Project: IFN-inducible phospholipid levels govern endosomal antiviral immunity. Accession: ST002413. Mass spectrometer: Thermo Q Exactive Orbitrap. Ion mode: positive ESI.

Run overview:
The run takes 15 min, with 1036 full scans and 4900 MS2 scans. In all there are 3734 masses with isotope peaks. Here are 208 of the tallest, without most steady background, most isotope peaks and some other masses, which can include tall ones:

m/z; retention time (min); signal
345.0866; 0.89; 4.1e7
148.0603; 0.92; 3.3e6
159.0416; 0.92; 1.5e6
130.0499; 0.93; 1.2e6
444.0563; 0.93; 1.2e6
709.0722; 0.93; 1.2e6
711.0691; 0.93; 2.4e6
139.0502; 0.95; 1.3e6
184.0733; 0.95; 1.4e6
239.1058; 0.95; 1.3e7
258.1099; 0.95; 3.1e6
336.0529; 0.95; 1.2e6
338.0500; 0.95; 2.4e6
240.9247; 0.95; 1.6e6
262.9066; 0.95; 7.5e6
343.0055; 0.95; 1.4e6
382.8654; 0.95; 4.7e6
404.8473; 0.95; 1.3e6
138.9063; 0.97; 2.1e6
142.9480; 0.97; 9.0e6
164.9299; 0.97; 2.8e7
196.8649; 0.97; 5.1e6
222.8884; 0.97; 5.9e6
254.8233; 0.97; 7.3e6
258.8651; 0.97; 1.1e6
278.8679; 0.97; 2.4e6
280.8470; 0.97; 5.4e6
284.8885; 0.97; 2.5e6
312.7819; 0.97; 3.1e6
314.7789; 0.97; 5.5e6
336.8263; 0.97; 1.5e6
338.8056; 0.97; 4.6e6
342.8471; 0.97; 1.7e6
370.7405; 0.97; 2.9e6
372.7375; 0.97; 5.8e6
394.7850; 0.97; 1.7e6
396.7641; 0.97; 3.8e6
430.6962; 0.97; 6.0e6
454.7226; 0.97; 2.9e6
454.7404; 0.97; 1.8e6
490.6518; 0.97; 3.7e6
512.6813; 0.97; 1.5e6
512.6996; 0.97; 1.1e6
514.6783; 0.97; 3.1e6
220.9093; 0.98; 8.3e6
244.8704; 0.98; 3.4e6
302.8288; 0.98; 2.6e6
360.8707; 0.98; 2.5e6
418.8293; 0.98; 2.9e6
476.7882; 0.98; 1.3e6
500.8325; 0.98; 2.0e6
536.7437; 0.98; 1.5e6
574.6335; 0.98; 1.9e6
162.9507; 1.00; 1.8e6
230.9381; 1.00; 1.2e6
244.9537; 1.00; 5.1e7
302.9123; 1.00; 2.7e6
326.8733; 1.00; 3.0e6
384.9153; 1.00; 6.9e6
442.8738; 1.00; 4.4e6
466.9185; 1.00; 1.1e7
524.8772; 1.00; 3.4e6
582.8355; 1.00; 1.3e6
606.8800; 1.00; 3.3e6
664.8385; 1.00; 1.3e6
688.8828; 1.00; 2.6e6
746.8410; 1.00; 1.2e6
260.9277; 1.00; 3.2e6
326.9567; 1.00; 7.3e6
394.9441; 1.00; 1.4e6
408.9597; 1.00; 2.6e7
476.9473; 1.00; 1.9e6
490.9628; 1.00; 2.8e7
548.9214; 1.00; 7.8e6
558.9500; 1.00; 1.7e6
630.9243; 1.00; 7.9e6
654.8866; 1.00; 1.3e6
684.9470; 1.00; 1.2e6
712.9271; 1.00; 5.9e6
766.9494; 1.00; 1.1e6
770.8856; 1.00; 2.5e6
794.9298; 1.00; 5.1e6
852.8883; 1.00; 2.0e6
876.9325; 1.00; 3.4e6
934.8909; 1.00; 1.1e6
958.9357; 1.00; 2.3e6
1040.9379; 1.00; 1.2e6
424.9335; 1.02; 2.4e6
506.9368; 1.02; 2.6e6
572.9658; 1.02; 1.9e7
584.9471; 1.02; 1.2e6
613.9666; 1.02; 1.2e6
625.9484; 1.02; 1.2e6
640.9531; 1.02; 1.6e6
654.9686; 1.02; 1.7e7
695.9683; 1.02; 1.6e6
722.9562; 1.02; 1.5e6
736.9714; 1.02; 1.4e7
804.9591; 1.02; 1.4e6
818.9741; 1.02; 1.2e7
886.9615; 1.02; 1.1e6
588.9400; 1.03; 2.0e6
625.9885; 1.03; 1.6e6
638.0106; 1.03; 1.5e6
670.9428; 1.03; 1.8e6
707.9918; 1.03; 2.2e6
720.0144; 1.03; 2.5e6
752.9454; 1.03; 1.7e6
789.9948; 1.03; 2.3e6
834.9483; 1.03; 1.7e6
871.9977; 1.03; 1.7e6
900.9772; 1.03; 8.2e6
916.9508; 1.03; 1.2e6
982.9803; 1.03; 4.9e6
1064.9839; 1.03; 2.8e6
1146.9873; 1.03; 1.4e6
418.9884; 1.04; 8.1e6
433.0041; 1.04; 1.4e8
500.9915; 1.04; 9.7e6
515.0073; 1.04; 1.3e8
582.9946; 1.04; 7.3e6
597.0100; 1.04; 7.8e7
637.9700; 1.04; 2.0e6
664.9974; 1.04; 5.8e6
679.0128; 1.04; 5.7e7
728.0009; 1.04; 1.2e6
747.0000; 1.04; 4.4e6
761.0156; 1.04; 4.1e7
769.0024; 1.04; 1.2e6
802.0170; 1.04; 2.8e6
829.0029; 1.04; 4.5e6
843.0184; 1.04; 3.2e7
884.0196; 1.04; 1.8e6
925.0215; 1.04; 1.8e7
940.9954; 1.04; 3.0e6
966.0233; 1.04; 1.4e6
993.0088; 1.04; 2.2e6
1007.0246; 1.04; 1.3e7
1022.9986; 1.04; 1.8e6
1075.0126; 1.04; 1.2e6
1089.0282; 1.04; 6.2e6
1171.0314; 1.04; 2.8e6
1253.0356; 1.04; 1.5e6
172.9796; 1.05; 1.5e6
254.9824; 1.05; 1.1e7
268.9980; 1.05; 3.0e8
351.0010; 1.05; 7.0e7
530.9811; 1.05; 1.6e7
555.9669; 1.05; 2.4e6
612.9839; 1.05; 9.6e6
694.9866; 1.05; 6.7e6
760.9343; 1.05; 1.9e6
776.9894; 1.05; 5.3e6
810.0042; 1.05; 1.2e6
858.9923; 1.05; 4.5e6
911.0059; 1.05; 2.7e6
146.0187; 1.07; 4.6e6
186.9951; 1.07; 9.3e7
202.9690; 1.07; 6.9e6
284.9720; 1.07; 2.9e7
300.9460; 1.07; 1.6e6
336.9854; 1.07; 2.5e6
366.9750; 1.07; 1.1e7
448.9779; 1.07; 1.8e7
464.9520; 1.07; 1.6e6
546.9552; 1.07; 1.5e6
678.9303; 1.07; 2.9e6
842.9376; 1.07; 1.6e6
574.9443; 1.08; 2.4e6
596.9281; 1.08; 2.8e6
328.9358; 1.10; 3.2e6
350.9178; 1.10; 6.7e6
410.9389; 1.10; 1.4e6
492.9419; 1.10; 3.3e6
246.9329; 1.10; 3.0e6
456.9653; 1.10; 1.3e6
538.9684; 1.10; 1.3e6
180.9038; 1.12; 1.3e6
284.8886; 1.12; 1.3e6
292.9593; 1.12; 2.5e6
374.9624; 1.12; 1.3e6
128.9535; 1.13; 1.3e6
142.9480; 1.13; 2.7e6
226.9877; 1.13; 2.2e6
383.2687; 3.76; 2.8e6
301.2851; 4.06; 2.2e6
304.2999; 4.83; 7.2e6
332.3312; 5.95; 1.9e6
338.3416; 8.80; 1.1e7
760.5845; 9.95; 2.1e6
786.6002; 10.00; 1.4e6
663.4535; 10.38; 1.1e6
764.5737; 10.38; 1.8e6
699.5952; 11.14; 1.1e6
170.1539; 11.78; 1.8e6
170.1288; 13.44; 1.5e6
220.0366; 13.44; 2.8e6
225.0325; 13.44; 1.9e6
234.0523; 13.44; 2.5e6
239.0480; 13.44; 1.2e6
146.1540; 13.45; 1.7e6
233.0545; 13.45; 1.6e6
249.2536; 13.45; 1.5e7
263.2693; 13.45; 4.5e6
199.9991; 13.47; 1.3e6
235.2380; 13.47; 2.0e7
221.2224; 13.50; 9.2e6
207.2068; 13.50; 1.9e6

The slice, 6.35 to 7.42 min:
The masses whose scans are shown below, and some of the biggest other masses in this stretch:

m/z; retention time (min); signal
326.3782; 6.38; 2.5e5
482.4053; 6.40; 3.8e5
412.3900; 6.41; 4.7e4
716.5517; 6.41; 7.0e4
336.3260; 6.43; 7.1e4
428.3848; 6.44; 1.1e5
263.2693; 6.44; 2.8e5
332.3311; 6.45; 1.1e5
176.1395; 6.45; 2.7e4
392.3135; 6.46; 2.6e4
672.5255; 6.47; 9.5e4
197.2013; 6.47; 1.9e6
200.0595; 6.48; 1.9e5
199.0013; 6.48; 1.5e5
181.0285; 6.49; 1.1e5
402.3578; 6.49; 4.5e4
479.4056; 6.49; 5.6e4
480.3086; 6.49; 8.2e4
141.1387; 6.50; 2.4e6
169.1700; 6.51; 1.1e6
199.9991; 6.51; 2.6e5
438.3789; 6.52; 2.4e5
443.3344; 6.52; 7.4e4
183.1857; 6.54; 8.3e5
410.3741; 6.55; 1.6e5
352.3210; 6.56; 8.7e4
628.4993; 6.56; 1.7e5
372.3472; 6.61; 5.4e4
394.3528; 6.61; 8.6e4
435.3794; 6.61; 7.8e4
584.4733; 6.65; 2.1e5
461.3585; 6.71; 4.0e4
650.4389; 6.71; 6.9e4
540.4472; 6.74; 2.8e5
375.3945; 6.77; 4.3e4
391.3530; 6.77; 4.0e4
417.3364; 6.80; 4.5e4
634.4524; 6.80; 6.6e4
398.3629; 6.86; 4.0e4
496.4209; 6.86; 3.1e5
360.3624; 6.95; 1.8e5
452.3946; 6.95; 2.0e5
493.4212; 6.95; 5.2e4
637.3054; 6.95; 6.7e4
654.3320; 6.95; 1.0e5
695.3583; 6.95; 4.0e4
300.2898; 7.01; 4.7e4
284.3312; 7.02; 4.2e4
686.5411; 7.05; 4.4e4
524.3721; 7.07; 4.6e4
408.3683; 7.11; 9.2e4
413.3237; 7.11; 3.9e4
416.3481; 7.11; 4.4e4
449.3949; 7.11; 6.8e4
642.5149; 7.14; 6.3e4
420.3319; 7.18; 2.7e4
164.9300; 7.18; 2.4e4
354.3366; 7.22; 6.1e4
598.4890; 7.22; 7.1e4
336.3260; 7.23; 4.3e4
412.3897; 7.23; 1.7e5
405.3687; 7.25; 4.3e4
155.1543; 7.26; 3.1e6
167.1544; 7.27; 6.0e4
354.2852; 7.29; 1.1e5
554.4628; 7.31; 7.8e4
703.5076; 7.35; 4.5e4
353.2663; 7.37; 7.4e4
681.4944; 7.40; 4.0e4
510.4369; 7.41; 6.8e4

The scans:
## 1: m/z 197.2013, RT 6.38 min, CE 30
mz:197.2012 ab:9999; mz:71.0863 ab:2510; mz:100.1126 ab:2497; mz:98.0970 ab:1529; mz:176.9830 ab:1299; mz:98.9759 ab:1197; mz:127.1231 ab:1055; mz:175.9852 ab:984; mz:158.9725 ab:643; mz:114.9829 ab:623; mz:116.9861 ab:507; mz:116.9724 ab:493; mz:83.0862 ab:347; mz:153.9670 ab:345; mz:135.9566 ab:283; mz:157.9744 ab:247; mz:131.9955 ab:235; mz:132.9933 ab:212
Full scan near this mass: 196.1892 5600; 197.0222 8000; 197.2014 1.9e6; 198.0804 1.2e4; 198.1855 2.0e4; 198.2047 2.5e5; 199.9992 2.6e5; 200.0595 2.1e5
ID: Tentative composition C12H25N2+. The call may need more than this one scan. Confidence 0.66.
Peak assignments:
m/z 71.0863 C5H11+
m/z 83.0862 C6H11+
m/z 98.0970 C6H12N+ (loss of C6H13N)
m/z 100.1126 C6H14N+ (loss of C6H11N)
m/z 127.1231 C7H15N2+ (loss of C5H10)
m/z 197.2012 precursor

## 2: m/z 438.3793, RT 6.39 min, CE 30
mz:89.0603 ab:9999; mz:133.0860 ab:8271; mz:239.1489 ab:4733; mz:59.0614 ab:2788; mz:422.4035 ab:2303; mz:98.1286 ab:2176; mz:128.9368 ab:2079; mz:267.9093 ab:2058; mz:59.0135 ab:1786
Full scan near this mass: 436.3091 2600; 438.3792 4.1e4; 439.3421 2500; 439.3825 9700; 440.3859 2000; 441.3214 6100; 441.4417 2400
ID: C23H52NO6+; most likely C23H48O6 as [M+NH4]+. No structure assigned. Confidence 0.88. Class: Organooxygen compounds.
Possible structures for C23H48O6 [M+NH4]+ (probability):
2-[2-[2-[2-(2-tridecoxyethoxy)ethoxy]ethoxy]ethoxy]ethanol, CCCCCCCCCCCCCOCCOCCOCCOCCOCCO: 0.15
CCCCCCCCCCCC(C)OCCOCCOCCOCCOCCO (in silico): 0.05
other: 0.80
Peak assignments:
m/z 59.0135 C2H3O2+

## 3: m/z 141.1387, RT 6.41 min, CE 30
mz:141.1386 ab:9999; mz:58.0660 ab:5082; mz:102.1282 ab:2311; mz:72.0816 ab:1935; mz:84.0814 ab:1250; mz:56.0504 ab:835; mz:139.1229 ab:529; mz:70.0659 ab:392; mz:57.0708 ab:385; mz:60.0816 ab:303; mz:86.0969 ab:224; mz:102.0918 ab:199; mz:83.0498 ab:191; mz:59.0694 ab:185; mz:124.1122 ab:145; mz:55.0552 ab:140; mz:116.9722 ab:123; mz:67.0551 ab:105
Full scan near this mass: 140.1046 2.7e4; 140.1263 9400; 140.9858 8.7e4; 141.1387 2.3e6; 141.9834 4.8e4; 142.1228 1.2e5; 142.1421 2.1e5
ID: C8H17N2+; most likely C8H16N2 as [M+H]+. No structure assigned. Confidence 0.72.
Peak assignments:
m/z 56.0504 C3H6N+ (loss of C5H11N)
m/z 57.0708 C4H9+ (loss of C4H8N2)
m/z 58.0660 C3H8N+ (loss of C5H9N)
m/z 60.0816 C3H10N+ (loss of C5H7N)
m/z 70.0659 C4H8N+ (loss of C4H9N)
m/z 72.0816 C4H10N+ (loss of C4H7N)
m/z 84.0814 C5H10N+ (loss of C3H7N)
m/z 86.0969 C5H12N+ (loss of C3H5N)
m/z 102.1282 C6H16N+ (loss of C2HN)
m/z 141.1386 precursor

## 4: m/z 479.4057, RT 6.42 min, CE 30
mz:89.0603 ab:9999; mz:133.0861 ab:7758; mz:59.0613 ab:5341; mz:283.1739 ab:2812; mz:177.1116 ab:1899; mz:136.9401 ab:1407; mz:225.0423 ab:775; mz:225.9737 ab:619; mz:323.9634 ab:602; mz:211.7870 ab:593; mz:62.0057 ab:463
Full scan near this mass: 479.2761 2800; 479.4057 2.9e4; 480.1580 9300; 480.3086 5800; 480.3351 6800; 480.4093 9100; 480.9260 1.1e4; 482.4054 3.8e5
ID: Composition C25H55N2O6+; not identified further. Another ion of the same compound would help confirm this. Confidence 0.90.
Peak assignments:
m/z 59.0613 C2H7N2+

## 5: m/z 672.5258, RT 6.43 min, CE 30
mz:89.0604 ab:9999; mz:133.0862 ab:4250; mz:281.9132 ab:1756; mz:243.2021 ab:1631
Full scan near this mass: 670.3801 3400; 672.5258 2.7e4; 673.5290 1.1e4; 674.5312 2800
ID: [M+NH4]+ of C34H70O11; a weak lead is CCCCCCCCCCCCCCOCCOCCOCCOCCOCCOCCOCCOCCOCCOCCO or something close to it. Confidence 0.51.
Possible structures for C34H70O11 [M+NH4]+ (probability):
CCCCCCCCCCCCCCOCCOCCOCCOCCOCCOCCOCCOCCOCCOCCO: 0.37
CCCCCCCOCCOCCOCCOCCOCCOCCOCCOCCOCCOCCOCCCCCCC: 0.05
CCCCCCCCOCCOCCOCCOCCOCCOCCOCCOCCOCCOCCOCCCCCC: 0.04
other: 0.54
Peak assignments:
m/z 89.0604 C4H9O2+
m/z 133.0862 C6H13O3+

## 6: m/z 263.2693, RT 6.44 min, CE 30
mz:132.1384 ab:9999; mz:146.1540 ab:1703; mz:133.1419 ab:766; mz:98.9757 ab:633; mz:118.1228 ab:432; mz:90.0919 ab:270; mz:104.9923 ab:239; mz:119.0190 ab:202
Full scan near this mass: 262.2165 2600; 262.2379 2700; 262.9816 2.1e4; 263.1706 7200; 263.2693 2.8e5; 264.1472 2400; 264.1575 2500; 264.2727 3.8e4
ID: C14H35N2O2+; most likely C7H17NO as [2M+H]+. No structure assigned. Another ion of the same compound would help confirm this. Confidence 0.73.
Peak assignments:
m/z 118.1228 C6H16NO+
m/z 132.1384 C7H18NO+
m/z 146.1540 C8H20NO+

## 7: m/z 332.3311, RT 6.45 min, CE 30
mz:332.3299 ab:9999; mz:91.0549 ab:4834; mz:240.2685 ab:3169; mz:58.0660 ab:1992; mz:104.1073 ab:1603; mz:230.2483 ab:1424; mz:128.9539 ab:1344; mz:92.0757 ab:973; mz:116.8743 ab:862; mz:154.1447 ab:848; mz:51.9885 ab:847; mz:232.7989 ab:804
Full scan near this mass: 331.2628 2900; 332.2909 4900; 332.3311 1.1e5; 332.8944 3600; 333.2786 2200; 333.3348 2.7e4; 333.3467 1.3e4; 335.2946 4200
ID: By mass alone: 104.1073 C5H14NO+, 91.0549 C7H7+.

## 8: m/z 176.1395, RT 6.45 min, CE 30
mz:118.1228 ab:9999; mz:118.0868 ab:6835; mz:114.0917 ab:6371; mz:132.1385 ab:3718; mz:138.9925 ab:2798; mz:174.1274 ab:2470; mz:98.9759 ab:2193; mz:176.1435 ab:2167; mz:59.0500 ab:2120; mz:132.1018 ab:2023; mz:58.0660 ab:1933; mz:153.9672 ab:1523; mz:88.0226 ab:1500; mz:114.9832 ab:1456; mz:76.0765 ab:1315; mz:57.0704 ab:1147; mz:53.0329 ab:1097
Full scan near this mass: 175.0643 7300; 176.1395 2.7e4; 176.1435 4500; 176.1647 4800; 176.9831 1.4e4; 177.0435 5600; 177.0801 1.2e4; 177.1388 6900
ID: By mass alone: 132.1385 C7H18NO+, 118.1228 C6H16NO+, 118.0868 C5H12NO2+, 114.0917 C6H12NO+, 76.0765 C3H10NO+, 57.0704 C4H9+. Ranked ion formulas (unconfirmed): C7H18N3O2+ 0.33.

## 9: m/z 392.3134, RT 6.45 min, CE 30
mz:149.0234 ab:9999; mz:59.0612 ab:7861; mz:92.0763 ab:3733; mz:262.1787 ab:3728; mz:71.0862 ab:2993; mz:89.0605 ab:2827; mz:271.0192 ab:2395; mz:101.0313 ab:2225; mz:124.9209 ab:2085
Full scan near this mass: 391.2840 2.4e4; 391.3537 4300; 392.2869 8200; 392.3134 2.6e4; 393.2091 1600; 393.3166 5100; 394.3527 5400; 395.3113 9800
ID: By mass alone: 89.0605 C4H9O2+, 71.0862 C5H11+.

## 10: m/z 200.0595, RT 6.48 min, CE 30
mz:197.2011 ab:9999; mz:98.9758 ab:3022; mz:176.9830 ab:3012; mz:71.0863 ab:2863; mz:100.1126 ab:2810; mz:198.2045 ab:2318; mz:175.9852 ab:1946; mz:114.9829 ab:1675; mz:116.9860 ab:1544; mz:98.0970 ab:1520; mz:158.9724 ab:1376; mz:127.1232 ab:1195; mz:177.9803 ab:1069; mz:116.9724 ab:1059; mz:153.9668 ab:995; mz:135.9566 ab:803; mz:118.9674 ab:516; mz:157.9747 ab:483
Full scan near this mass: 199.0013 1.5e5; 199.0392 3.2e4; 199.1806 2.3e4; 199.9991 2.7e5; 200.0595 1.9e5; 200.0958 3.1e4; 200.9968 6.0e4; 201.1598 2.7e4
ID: By mass alone: 71.0863 C5H11+. The spectrum may be mixed.

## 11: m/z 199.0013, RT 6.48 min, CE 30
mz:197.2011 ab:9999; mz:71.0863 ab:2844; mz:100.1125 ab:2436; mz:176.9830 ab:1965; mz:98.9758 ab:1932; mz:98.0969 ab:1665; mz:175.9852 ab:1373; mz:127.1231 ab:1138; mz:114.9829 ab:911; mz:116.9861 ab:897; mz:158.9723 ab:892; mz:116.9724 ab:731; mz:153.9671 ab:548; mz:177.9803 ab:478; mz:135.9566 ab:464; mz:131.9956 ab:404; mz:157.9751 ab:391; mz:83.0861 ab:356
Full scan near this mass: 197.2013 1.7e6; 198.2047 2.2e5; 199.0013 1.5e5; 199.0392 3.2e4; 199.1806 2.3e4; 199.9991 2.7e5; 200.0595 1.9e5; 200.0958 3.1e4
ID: No confident match or formula. The spectrum may be mixed.

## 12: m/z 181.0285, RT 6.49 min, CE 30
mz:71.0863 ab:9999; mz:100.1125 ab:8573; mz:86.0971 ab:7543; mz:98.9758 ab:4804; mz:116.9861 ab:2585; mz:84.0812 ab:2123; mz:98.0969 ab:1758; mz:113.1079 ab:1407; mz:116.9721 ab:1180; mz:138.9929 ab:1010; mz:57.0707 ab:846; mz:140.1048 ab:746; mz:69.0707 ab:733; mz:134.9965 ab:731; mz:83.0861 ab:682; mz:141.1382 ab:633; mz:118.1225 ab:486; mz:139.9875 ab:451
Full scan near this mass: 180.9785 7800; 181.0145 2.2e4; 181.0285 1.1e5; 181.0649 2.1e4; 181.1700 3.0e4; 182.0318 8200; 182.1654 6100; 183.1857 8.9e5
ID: Not annotated.

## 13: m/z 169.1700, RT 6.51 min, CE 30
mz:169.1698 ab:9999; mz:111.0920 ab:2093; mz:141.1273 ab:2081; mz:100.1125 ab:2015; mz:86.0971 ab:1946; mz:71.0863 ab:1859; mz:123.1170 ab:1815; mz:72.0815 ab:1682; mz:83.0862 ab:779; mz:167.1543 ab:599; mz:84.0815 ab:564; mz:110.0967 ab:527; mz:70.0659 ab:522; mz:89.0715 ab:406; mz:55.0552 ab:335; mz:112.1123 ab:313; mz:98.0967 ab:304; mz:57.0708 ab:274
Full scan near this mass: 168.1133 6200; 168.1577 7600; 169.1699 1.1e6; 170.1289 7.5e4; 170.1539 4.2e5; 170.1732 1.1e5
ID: Tentative composition C10H21N2+. Confidence 0.56.
Peak assignments:
m/z 55.0552 C4H7+
m/z 57.0708 C4H9+
m/z 70.0659 C4H8N+ (loss of C6H13N)
m/z 71.0863 C5H11+ (loss of C5H10N2)
m/z 72.0815 C4H10N+ (loss of C6H11N)
m/z 83.0862 C6H11+ (loss of C4H10N2)
m/z 84.0815 C5H10N+ (loss of C5H11N)
m/z 86.0971 C5H12N+ (loss of C5H9N)
m/z 98.0967 C6H12N+ (loss of C4H9N)
m/z 100.1125 C6H14N+ (loss of C4H7N)
m/z 110.0967 C7H12N+ (loss of C3H9N)
m/z 111.0920 C6H11N2+ (loss of C4H10)
m/z 112.1123 C7H14N+ (loss of C3H7N)
m/z 123.1170 C9H15+ (loss of CH6N2)
m/z 169.1698 precursor

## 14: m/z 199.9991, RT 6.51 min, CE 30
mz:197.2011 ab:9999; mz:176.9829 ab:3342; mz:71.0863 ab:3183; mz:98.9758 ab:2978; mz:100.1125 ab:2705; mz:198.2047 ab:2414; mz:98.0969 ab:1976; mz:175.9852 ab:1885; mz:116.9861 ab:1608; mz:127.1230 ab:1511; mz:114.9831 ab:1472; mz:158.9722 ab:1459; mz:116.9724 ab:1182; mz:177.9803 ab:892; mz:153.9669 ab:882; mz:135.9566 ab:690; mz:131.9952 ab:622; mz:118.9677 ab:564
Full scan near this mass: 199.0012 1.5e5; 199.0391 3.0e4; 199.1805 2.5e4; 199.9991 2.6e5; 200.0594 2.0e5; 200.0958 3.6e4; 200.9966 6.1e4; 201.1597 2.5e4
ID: Unassigned. The spectrum may be mixed.

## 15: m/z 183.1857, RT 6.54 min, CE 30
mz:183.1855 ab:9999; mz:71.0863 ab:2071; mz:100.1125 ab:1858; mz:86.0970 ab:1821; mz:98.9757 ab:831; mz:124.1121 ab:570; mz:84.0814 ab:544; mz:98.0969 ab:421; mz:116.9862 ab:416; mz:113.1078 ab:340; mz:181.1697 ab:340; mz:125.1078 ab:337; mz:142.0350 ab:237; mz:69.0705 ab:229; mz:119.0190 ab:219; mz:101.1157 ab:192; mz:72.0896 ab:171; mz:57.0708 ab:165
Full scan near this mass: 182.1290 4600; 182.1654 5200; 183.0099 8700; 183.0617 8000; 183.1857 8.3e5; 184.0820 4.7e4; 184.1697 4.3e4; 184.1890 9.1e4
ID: C11H23N2+; most likely C11H22N2 as [M+H]+. No structure assigned. Confidence 0.82.
Peak assignments:
m/z 57.0708 C4H9+
m/z 69.0705 C5H9+
m/z 71.0863 C5H11+
m/z 84.0814 C5H10N+ (loss of C6H13N)
m/z 86.0970 C5H12N+ (loss of C6H11N)
m/z 98.0969 C6H12N+ (loss of C5H11N)
m/z 100.1125 C6H14N+ (loss of C5H9N)
m/z 113.1078 C6H13N2+ (loss of C5H10)
m/z 124.1121 C8H14N+ (loss of C3H9N)
m/z 125.1078 C7H13N2+ (loss of C4H10)
m/z 183.1855 precursor

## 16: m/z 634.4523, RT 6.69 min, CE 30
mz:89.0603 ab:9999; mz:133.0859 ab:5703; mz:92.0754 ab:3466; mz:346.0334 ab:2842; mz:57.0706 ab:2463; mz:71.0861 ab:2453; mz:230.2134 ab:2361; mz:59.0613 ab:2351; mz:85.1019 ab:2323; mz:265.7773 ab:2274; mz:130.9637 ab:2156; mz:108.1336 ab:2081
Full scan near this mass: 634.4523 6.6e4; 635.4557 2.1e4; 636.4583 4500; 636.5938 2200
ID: Composition C33H64NO10+; not identified further. Confidence 1.00.
Peak assignments:
m/z 57.0706 C4H9+
m/z 71.0861 C5H11+
m/z 85.1019 C6H13+
m/z 89.0603 C4H9O2+
m/z 133.0859 C6H13O3+
m/z 230.2134 C13H28NO2+

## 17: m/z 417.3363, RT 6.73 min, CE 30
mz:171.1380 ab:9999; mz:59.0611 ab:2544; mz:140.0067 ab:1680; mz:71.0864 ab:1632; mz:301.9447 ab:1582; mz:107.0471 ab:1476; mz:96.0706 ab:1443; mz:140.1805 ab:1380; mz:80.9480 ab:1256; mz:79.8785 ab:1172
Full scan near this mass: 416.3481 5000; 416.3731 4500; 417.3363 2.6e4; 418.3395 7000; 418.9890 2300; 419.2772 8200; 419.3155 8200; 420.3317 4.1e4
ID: Tentative composition C27H45O3+. Much of the strong signal is not assigned to this ion.

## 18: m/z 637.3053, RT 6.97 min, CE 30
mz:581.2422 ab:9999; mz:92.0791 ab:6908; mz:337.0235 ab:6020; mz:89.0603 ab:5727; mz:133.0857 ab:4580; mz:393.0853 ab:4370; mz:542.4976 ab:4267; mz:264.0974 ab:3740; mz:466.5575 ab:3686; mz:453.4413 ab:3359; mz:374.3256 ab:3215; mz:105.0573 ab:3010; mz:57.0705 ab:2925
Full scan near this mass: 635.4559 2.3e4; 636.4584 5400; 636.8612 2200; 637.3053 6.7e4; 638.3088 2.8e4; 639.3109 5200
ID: Tentative composition C33H51O8P2+. Another ion of the same compound would help confirm this.

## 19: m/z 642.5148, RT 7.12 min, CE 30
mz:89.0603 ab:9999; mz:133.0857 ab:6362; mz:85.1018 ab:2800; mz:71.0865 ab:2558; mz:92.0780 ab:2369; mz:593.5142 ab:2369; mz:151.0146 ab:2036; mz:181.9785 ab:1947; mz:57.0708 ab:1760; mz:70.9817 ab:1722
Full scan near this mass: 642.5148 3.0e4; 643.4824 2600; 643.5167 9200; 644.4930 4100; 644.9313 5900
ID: [M+NH4]+ of C33H68O10; a weak lead is CCCCCCCCCCCCCCCOCCOCCOCCOCCOCCOCCOCCOCCOCCO or something close to it. Confidence 0.55. Class: Organooxygen compounds.
Peak assignments:
m/z 57.0708 C4H9+
m/z 71.0865 C5H11+
m/z 85.1018 C6H13+
m/z 89.0603 C4H9O2+
m/z 133.0857 C6H13O3+

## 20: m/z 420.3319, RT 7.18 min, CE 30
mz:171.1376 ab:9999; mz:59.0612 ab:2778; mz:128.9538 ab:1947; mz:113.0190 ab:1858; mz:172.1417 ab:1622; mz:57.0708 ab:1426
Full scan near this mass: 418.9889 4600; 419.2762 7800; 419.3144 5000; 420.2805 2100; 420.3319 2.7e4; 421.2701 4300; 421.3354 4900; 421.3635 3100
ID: Composition C22H46NO6+; not identified further. This scan alone may not settle the call.

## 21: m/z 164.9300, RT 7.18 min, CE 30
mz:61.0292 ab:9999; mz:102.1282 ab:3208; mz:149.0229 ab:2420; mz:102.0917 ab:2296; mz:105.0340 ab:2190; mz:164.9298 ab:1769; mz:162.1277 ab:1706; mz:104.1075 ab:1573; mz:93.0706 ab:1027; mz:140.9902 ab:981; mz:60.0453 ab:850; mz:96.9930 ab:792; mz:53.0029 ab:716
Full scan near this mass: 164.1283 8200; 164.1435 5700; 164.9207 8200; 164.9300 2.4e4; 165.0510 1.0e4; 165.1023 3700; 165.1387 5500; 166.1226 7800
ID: No confident match or formula. The spectrum may be mixed.

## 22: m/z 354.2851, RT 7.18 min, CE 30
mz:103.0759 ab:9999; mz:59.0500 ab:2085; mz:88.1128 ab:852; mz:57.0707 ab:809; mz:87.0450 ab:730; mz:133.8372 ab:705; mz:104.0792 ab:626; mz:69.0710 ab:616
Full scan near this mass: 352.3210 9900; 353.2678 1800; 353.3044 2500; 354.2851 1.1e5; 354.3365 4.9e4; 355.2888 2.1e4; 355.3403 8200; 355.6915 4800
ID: C17H40NO6+; most likely C17H36O6 as [M+NH4]+. No structure assigned. Confidence 0.92.
Possible structures for C17H36O6 [M+NH4]+ (probability):
CCCCOCCOCCOCOCCOCCOCCCC: 0.40
other: 0.60
Peak assignments:
m/z 57.0707 C4H9+
m/z 59.0500 C3H7O+
m/z 69.0710 C5H9+
m/z 87.0450 C4H7O2+
m/z 103.0759 C5H11O2+

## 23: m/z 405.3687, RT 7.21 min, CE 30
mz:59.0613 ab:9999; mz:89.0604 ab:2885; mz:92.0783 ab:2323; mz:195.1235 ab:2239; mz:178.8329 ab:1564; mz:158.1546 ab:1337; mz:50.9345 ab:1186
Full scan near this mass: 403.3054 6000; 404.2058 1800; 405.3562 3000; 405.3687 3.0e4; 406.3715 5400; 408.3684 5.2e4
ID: By mass alone: 158.1546 C9H20NO+, 89.0604 C4H9O2+.

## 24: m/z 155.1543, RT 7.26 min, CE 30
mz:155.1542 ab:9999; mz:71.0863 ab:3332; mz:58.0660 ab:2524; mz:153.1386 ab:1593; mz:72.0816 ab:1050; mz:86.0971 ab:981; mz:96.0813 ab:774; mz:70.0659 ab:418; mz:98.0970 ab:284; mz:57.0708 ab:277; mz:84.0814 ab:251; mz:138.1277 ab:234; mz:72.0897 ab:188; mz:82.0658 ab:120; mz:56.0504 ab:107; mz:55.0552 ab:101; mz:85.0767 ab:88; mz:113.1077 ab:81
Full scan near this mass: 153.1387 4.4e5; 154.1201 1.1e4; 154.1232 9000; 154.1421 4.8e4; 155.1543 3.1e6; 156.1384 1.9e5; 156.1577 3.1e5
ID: Composition C9H19N2+; not identified further. Confidence 0.98.
Peak assignments:
m/z 57.0708 C4H9+ (loss of C5H10N2)
m/z 58.0660 C3H8N+ (loss of C6H11N)
m/z 70.0659 C4H8N+ (loss of C5H11N)
m/z 71.0863 C5H11+ (loss of C4H8N2)
m/z 72.0816 C4H10N+ (loss of C5H9N)
m/z 84.0814 C5H10N+ (loss of C4H9N)
m/z 86.0971 C5H12N+ (loss of C4H7N)
m/z 96.0813 C6H10N+ (loss of C3H9N)
m/z 98.0970 C6H12N+ (loss of C3H7N)
m/z 138.1277 C9H16N+ (loss of NH3)
m/z 155.1542 precursor

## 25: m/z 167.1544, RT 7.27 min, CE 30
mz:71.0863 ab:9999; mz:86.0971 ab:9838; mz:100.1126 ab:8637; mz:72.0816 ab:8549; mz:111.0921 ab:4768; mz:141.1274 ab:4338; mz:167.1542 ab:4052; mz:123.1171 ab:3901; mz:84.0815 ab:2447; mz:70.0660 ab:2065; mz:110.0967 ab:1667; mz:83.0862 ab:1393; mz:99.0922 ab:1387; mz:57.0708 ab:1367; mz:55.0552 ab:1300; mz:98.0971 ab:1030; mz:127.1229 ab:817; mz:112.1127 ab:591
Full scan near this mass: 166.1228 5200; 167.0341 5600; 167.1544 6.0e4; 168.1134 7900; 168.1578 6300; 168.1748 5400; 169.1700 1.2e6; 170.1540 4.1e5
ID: Composition C10H19N2+; not identified further. Confidence 0.93.
Peak assignments:
m/z 55.0552 C4H7+
m/z 57.0708 C4H9+
m/z 70.0660 C4H8N+ (loss of C6H11N)
m/z 71.0863 C5H11+ (loss of C5H8N2)
m/z 72.0816 C4H10N+ (loss of C6H9N)
m/z 83.0862 C6H11+ (loss of C4H8N2)
m/z 84.0815 C5H10N+ (loss of C5H9N)
m/z 86.0971 C5H12N+ (loss of C5H7N)
m/z 98.0971 C6H12N+ (loss of C4H7N)
m/z 99.0922 C5H11N2+ (loss of C5H8)
m/z 100.1126 C6H14N+ (loss of C4H5N)
m/z 110.0967 C7H12N+ (loss of C3H7N)
m/z 111.0921 C6H11N2+ (loss of C4H8)
m/z 112.1127 C7H14N+ (loss of C3H5N)
m/z 123.1171 C9H15+ (loss of CH4N2)
m/z 127.1229 C7H15N2+ (loss of C3H4)
m/z 167.1542 precursor

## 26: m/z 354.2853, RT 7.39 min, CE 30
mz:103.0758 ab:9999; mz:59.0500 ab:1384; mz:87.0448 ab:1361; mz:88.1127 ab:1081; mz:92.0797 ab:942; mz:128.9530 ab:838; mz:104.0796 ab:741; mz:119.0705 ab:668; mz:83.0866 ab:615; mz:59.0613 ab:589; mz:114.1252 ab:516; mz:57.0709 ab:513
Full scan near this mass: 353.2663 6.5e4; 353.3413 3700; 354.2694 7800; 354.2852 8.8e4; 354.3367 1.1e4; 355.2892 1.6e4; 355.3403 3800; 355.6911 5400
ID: C17H40NO6+; most likely C17H36O6 as [M+NH4]+. No structure assigned. Confidence 0.91.
Possible structures for C17H36O6 [M+NH4]+ (probability):
CCCCOCCOCCOCOCCOCCOCCCC: 0.40
other: 0.60
Peak assignments:
m/z 57.0709 C4H9+
m/z 59.0500 C3H7O+
m/z 83.0866 C6H11+
m/z 87.0448 C4H7O2+
m/z 103.0758 C5H11O2+
m/z 119.0705 C5H11O3+

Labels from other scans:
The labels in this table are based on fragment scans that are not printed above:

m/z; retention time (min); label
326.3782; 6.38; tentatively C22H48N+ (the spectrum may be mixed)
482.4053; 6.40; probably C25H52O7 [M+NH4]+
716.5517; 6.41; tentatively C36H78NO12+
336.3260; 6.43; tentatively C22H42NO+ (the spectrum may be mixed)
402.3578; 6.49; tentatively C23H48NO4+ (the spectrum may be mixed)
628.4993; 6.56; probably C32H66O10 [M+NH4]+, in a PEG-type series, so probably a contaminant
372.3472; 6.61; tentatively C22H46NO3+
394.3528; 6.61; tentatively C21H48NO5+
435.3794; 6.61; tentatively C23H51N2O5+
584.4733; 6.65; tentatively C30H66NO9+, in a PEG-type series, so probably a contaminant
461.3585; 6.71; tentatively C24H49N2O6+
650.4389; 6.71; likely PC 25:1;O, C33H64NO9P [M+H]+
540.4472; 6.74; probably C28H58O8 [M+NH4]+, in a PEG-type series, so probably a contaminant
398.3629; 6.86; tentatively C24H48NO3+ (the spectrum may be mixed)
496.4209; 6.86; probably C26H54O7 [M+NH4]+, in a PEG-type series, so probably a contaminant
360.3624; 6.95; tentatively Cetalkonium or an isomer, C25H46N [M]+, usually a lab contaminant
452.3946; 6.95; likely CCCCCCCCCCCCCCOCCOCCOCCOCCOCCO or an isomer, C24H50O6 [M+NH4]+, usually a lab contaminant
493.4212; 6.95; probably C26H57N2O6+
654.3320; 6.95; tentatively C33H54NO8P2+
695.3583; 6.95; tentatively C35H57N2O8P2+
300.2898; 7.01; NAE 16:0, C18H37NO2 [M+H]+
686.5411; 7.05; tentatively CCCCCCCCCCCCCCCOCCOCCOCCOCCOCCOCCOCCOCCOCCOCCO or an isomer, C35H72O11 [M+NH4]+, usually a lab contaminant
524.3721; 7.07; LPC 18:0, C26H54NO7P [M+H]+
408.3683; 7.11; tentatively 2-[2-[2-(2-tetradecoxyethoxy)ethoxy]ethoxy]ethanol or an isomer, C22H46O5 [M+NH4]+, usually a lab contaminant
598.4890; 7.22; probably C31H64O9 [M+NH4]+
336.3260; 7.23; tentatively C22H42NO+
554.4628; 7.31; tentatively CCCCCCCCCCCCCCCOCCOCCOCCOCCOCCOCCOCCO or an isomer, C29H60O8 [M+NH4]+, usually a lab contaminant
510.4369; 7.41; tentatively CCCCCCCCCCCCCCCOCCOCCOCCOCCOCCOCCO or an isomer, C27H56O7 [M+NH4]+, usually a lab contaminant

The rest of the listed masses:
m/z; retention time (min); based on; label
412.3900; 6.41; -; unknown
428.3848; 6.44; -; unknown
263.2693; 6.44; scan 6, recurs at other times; probably C7H17NO [2M+H]+ (perhaps background, or a peak's tail)
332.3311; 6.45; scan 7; unknown
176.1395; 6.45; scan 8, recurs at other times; unknown (perhaps background, or a peak's tail)
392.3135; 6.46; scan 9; unknown
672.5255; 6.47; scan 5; tentatively CCCCCCCCCCCCCCOCCOCCOCCOCCOCCOCCOCCOCCOCCOCCO or an isomer, C34H70O11 [M+NH4]+, usually a lab contaminant
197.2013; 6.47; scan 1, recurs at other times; tentatively C12H25N2+ (perhaps background, or a peak's tail)
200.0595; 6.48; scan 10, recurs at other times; unknown (perhaps background, or a peak's tail)
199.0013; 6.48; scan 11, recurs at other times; unknown (perhaps background, or a peak's tail)
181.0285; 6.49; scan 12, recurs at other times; unknown (perhaps background, or a peak's tail)
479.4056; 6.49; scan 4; probably C25H55N2O6+
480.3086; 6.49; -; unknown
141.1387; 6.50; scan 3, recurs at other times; probably C8H16N2 [M+H]+ (perhaps background, or a peak's tail)
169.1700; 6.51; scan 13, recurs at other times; tentatively C10H21N2+ (perhaps background, or a peak's tail)
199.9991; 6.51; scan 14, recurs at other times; unknown (perhaps background, or a peak's tail)
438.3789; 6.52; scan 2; probably C23H48O6 [M+NH4]+
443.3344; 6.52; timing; probably [M+Na]+ of the molecule that gives 438.3789 (C23H48O6)
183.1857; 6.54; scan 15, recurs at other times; probably C11H22N2 [M+H]+ (perhaps background, or a peak's tail)
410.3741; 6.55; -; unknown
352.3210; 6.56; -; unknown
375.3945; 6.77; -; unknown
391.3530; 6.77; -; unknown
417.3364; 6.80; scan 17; tentatively C27H45O3+ (the spectrum may be mixed)
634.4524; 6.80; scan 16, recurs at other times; C33H64NO10+ (perhaps background, or a peak's tail)
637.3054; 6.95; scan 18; tentatively C33H51O8P2+
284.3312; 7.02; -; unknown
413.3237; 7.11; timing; probably [M+Na]+ of the molecule that gives 408.3683 (C22H46O5), usually a lab contaminant
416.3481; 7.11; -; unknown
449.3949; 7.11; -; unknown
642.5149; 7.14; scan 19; tentatively CCCCCCCCCCCCCCCOCCOCCOCCOCCOCCOCCOCCOCCOCCO or an isomer, C33H68O10 [M+NH4]+, usually a lab contaminant
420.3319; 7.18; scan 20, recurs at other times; probably C22H46NO6+ (perhaps background, or a peak's tail)
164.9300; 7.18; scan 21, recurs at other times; unknown (perhaps background, or a peak's tail)
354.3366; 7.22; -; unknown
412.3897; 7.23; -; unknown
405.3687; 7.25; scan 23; unknown
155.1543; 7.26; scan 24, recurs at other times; C9H19N2+ (perhaps background, or a peak's tail)
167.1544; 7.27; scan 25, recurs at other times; C10H19N2+ (perhaps background, or a peak's tail)
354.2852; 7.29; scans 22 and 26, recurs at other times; probably C17H36O6 [M+NH4]+ (perhaps background, or a peak's tail)
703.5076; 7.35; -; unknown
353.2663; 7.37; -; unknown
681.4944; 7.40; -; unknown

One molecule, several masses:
- At 6.52 min, 2 masses probably come from one molecule, C23H48O6: 438.3789 [M+NH4]+ and 443.3344 [M+Na]+.
- At 7.11 min, 2 masses probably come from one molecule, tentatively 2-[2-[2-(2-tetradecoxyethoxy)ethoxy]ethoxy]ethanol or an isomer (C22H46O5), usually a lab contaminant: 408.3683 [M+NH4]+ and 413.3237 [M+Na]+.